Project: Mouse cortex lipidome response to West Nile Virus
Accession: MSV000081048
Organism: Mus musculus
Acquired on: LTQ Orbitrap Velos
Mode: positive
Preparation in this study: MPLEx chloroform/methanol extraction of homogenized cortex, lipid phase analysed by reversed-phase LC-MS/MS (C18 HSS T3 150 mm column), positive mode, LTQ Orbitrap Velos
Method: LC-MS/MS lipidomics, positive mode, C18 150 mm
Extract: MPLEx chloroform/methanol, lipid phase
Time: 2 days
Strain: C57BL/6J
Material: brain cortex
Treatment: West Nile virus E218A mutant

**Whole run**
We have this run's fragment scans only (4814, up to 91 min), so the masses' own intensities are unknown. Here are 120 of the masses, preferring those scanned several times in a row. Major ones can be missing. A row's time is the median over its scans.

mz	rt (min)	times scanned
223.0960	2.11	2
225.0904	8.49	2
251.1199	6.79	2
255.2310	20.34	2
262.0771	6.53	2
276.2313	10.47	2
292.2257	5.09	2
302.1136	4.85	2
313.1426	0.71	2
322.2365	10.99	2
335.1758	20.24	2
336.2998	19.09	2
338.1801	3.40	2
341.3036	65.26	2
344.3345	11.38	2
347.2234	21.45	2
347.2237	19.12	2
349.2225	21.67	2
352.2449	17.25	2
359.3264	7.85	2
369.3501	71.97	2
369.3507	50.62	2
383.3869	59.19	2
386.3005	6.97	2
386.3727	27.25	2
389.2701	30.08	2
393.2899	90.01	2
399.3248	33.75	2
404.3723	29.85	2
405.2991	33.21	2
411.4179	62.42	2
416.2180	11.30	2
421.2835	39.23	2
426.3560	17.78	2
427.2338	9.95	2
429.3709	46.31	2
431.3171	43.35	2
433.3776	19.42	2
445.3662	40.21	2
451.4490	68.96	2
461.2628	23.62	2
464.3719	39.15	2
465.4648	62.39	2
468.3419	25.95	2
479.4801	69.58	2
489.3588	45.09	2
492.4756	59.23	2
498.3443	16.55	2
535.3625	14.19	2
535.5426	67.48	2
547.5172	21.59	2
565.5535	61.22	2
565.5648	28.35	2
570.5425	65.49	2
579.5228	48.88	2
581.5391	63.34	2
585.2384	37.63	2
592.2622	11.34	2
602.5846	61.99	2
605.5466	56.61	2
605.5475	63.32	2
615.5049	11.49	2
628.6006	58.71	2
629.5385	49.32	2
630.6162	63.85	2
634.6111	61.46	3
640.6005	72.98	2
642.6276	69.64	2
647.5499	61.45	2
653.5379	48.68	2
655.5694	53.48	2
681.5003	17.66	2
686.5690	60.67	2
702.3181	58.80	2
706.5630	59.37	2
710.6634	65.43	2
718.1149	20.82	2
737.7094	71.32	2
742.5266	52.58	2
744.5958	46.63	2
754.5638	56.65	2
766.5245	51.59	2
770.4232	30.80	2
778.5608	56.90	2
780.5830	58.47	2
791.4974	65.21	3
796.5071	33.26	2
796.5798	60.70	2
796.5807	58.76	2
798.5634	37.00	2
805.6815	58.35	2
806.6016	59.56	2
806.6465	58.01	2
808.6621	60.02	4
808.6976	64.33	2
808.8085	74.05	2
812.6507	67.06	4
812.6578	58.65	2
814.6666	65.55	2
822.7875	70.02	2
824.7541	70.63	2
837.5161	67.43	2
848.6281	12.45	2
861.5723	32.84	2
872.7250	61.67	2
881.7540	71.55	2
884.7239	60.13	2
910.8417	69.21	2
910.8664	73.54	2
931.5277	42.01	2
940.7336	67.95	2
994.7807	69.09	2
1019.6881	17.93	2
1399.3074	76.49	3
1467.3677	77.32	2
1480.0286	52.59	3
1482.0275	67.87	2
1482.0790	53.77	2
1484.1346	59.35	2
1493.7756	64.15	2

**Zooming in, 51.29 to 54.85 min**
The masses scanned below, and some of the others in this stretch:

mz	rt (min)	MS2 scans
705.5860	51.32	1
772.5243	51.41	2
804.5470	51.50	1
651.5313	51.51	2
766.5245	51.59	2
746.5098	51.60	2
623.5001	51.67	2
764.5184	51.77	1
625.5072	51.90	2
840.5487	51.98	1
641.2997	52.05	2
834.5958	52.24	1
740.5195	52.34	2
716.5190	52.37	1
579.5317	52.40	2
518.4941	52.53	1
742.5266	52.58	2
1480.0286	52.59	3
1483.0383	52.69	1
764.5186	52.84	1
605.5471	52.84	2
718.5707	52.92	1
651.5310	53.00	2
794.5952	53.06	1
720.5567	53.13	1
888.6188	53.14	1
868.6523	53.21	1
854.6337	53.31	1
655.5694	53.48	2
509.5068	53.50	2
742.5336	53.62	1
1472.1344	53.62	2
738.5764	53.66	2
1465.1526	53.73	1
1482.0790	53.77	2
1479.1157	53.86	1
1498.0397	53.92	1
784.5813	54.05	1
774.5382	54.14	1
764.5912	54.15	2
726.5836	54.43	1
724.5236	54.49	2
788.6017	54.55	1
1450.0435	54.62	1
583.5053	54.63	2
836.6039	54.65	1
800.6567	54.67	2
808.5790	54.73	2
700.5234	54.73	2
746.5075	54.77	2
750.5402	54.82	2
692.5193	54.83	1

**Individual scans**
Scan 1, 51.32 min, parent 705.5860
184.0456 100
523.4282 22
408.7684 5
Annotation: Ion formula probably C39H82N2O6P+. A better scan would help confirm this.

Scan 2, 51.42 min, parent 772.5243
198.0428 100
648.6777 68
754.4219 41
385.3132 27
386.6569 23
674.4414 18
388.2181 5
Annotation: Composition C45H75NO7P+; not identified further. A better scan would help confirm this.

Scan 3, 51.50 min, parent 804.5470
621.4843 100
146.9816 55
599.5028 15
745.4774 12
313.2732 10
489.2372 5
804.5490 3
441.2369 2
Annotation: Likely formula C44H80NO8P ([M+Na]+, ion C44H80NNaO8P+). (p = 0.95). Class: Glycerophospholipids.
Peak formulas, by exact mass: 146.9816: C2H5NaO4P+ | 313.2732: C19H37O3+ | 489.2372: C25H39NaO6P+ | 745.4774: C41H71NaO8P+ | 804.5490: C44H80NNaO8P+ precursor

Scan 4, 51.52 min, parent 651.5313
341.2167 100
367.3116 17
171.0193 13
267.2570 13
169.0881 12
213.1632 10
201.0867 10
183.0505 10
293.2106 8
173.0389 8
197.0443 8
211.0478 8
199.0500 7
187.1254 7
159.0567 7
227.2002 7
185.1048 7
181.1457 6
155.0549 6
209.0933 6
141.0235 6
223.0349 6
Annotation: Composition C43H71O4+; not identified further. A better scan would help confirm this. Much of the strong signal is not assigned to this ion.

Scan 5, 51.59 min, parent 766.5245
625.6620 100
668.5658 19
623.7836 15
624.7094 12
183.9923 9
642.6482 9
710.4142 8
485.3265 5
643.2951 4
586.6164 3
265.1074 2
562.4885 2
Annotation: Ion formula probably C43H75NO8P+. The selected precursor is its M+2 isotope peak.

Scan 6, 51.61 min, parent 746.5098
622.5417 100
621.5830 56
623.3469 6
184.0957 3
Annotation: Ion formula probably C43H73NO7P+. A better scan would help confirm this.

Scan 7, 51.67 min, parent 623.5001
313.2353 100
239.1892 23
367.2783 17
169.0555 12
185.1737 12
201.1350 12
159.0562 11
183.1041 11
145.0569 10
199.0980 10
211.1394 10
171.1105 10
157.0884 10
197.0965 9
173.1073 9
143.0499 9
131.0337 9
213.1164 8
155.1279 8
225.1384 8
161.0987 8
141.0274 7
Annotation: Composition C41H67O4+; not identified further. A better scan would help confirm this.

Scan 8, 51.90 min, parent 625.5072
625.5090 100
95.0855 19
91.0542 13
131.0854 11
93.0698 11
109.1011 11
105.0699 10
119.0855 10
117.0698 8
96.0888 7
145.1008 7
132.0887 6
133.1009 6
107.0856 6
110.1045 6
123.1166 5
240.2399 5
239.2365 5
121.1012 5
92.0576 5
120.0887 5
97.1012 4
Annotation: Ion formula probably C41H67O4+.

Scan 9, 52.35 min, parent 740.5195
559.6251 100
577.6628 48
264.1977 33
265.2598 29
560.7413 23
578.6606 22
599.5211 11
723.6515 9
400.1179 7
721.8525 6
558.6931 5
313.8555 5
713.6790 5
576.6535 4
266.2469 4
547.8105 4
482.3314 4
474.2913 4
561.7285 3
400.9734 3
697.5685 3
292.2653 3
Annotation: Ion formula probably C41H75NO8P+. Much of the strong signal is not assigned to this ion.

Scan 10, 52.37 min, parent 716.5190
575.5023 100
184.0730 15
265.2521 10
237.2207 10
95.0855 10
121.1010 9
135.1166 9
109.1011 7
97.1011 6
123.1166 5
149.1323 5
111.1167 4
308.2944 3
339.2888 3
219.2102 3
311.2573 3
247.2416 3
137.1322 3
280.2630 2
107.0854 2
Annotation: Composition C39H75NO8P+; not identified further. (p = 1.00). Class: Glycerophospholipids.
Peak formulas, by exact mass: 95.0855: C7H11+ | 97.1011: C7H13+ | 109.1011: C8H13+ | 111.1167: C8H15+ | 121.1010: C9H13+ | 123.1166: C9H15+ | 135.1166: C10H15+ | 149.1323: C11H17+ | 184.0730: C5H15NO4P+ | 237.2207: C16H29O+ | 265.2521: C18H33O+ | 575.5023: C37H67O4+

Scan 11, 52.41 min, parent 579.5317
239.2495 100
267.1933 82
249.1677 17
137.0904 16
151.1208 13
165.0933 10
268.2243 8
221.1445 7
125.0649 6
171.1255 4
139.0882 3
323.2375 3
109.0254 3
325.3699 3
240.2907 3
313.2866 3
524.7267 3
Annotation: Composition C37H71O4+; not identified further. A better scan would help confirm this.

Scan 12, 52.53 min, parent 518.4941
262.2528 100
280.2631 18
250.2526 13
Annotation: A weak lead: Cer 34:2;O2, C34H65NO3, [M+H-H2O]+. (p = 0.58).
Peak formulas, by exact mass: 250.2526: C17H32N+ | 262.2528: C18H32N+ | 280.2631: C18H34NO+

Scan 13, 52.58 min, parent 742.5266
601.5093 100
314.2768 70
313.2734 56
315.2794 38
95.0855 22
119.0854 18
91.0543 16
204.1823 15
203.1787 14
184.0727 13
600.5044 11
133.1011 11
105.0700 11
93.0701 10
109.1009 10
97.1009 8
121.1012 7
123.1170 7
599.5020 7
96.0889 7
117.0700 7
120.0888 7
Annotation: Mass differences fit C2H8NO4P to 601.5093. Low-mass fragments fit 133.1011 C10H13+, 123.1170 C9H15+, 121.1012 C9H13+, 119.0854 C9H11+, 117.0700 C9H9+, 109.1009 C8H13+, 105.0700 C8H9+, 97.1009 C7H13+, 95.0855 C7H11+, 93.0701 C7H9+, 91.0543 C7H7+.

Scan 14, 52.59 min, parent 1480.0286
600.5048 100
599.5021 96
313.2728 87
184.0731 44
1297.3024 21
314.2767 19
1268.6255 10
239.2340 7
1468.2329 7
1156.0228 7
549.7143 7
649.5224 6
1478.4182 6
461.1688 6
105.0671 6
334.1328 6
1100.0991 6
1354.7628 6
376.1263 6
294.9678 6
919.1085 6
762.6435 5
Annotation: Composition C82H149N2O16P2+; not identified further. Another ion of the same compound would help confirm this. Much of the strong signal is not assigned to this ion.

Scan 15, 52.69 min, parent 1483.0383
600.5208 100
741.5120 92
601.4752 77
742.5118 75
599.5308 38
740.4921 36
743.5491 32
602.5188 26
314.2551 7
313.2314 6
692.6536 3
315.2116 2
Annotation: Ion formula probably C83H151O17P2+. The selected precursor is its M+1 isotope peak.

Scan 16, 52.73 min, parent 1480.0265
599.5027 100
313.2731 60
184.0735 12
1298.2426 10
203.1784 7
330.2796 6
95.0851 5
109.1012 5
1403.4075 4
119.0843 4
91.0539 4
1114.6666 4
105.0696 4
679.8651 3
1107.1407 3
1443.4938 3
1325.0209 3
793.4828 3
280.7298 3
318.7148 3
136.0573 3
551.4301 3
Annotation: Ion formula probably C82H149N2O16P2+. Another ion of the same compound would help confirm this. Much of the strong signal is not assigned to this ion.

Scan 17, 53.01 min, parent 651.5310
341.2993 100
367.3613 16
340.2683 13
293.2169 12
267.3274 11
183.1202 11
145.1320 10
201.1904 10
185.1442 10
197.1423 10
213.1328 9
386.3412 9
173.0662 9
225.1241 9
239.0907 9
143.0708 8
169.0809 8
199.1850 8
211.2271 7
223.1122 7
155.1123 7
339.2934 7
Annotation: Composition C43H71O4+; not identified further. A better scan would help confirm this. Much of the strong signal is not assigned to this ion.

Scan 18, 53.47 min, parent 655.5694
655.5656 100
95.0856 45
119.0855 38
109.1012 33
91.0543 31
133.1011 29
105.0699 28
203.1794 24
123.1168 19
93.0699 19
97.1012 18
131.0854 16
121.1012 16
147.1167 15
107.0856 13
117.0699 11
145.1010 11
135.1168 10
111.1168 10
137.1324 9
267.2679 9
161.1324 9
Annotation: Low-mass fragments fit 161.1324 C12H17+, 147.1167 C11H15+, 145.1010 C11H13+, 137.1324 C10H17+, 135.1168 C10H15+, 133.1011 C10H13+, 131.0854 C10H11+, 123.1168 C9H15+, 121.1012 C9H13+, 119.0855 C9H11+, 117.0699 C9H9+, 111.1168 C8H15+, 109.1012 C8H13+, 107.0856 C8H11+, 105.0699 C8H9+, 97.1012 C7H13+, 95.0856 C7H11+, 93.0699 C7H9+, 91.0543 C7H7+.

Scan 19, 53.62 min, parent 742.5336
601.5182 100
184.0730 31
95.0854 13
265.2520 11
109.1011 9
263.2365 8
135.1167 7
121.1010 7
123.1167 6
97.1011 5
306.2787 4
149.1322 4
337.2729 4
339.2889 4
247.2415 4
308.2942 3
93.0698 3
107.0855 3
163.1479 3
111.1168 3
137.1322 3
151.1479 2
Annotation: Composition C41H77NO8P+; not identified further. (p = 1.00). Class: Glycerophospholipids.
Peak formulas, by exact mass: 95.0854: C7H11+ | 97.1011: C7H13+ | 109.1011: C8H13+ | 121.1010: C9H13+ | 123.1167: C9H15+ | 135.1167: C10H15+ | 149.1322: C11H17+ | 184.0730: C5H15NO4P+ | 263.2365: C18H31O+ | 265.2520: C18H33O+ | 306.2787: C20H36NO+ | 601.5182: C39H69O4+

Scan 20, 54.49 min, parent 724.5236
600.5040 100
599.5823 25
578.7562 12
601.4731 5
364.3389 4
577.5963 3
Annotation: Probably PE 36:3, C41H76NO8P, as [M+H-H2O]+. (p = 0.77).
Peak formulas, by exact mass: 601.4731: C38H66O3P+

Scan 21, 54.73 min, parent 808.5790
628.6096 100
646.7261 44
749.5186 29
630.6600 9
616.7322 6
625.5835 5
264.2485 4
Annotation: Ion formula probably C44H84NNaO8P+. (p = 0.59)

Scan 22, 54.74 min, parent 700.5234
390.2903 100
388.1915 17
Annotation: Composition C39H75NO7P+; not identified further. (p = 0.97) Class: Glycerophospholipids. A better scan would help confirm this.

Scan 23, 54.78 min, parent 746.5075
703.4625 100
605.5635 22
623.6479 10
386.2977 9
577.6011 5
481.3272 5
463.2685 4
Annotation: Ion formula probably C41H74NNaO7P+.

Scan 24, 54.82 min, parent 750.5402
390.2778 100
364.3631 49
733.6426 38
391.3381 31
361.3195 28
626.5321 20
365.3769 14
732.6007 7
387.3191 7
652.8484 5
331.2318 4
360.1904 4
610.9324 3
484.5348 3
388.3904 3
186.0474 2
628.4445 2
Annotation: Ion formula probably C43H77NO7P+. (p = 0.76).
Peak formulas, by exact mass: 365.3769: C25H49O+

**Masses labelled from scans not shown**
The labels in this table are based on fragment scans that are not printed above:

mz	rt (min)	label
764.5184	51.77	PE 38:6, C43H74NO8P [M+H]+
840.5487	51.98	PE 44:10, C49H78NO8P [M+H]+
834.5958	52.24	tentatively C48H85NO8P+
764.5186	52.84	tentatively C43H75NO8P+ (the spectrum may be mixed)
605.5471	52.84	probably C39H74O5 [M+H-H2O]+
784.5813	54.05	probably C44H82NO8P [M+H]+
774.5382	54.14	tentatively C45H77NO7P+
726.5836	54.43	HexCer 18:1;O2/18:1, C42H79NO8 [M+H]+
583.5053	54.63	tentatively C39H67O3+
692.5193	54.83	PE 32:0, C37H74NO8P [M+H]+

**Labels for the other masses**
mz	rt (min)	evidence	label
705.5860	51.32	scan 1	tentatively C39H82N2O6P+
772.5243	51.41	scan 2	probably C45H75NO7P+
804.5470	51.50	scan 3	probably C44H80NO8P [M+Na]+
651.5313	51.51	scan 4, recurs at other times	probably C43H71O4+ (the spectrum may be mixed) (perhaps background, or a peak's tail)
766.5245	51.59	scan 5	perhaps an isotope peak of C43H75NO8P+
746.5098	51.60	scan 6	tentatively C43H73NO7P+
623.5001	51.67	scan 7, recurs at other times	probably C41H67O4+ (perhaps background, or a peak's tail)
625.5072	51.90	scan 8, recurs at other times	perhaps an isotope peak of C41H67O4+ (perhaps background, or a peak's tail)
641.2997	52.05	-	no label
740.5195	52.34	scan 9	tentatively C41H75NO8P+ (the spectrum may be mixed)
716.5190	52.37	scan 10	C39H75NO8P+
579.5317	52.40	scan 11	probably C37H71O4+
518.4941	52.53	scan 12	tentatively Cer 34:2;O2, C34H65NO3 [M+H-H2O]+
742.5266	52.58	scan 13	no label
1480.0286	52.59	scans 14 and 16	probably C82H149N2O16P2+ (the spectrum may be mixed)
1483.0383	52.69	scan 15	perhaps an isotope peak of C83H151O17P2+
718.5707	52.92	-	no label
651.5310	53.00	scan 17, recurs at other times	probably C43H71O4+ (the spectrum may be mixed) (perhaps background, or a peak's tail)
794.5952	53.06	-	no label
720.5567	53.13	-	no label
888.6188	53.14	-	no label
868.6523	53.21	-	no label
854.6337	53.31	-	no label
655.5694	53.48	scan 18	no label
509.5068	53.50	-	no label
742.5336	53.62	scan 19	C41H77NO8P+
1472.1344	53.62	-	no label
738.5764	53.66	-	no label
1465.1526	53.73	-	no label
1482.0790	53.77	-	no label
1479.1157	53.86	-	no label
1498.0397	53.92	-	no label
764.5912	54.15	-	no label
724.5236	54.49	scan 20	likely PE 36:3, C41H76NO8P [M+H-H2O]+
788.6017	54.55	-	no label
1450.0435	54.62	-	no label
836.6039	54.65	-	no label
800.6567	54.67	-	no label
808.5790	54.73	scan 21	tentatively C44H84NNaO8P+
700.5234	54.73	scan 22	probably C39H75NO7P+
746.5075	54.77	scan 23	tentatively C41H74NNaO7P+
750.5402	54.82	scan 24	tentatively C43H77NO7P+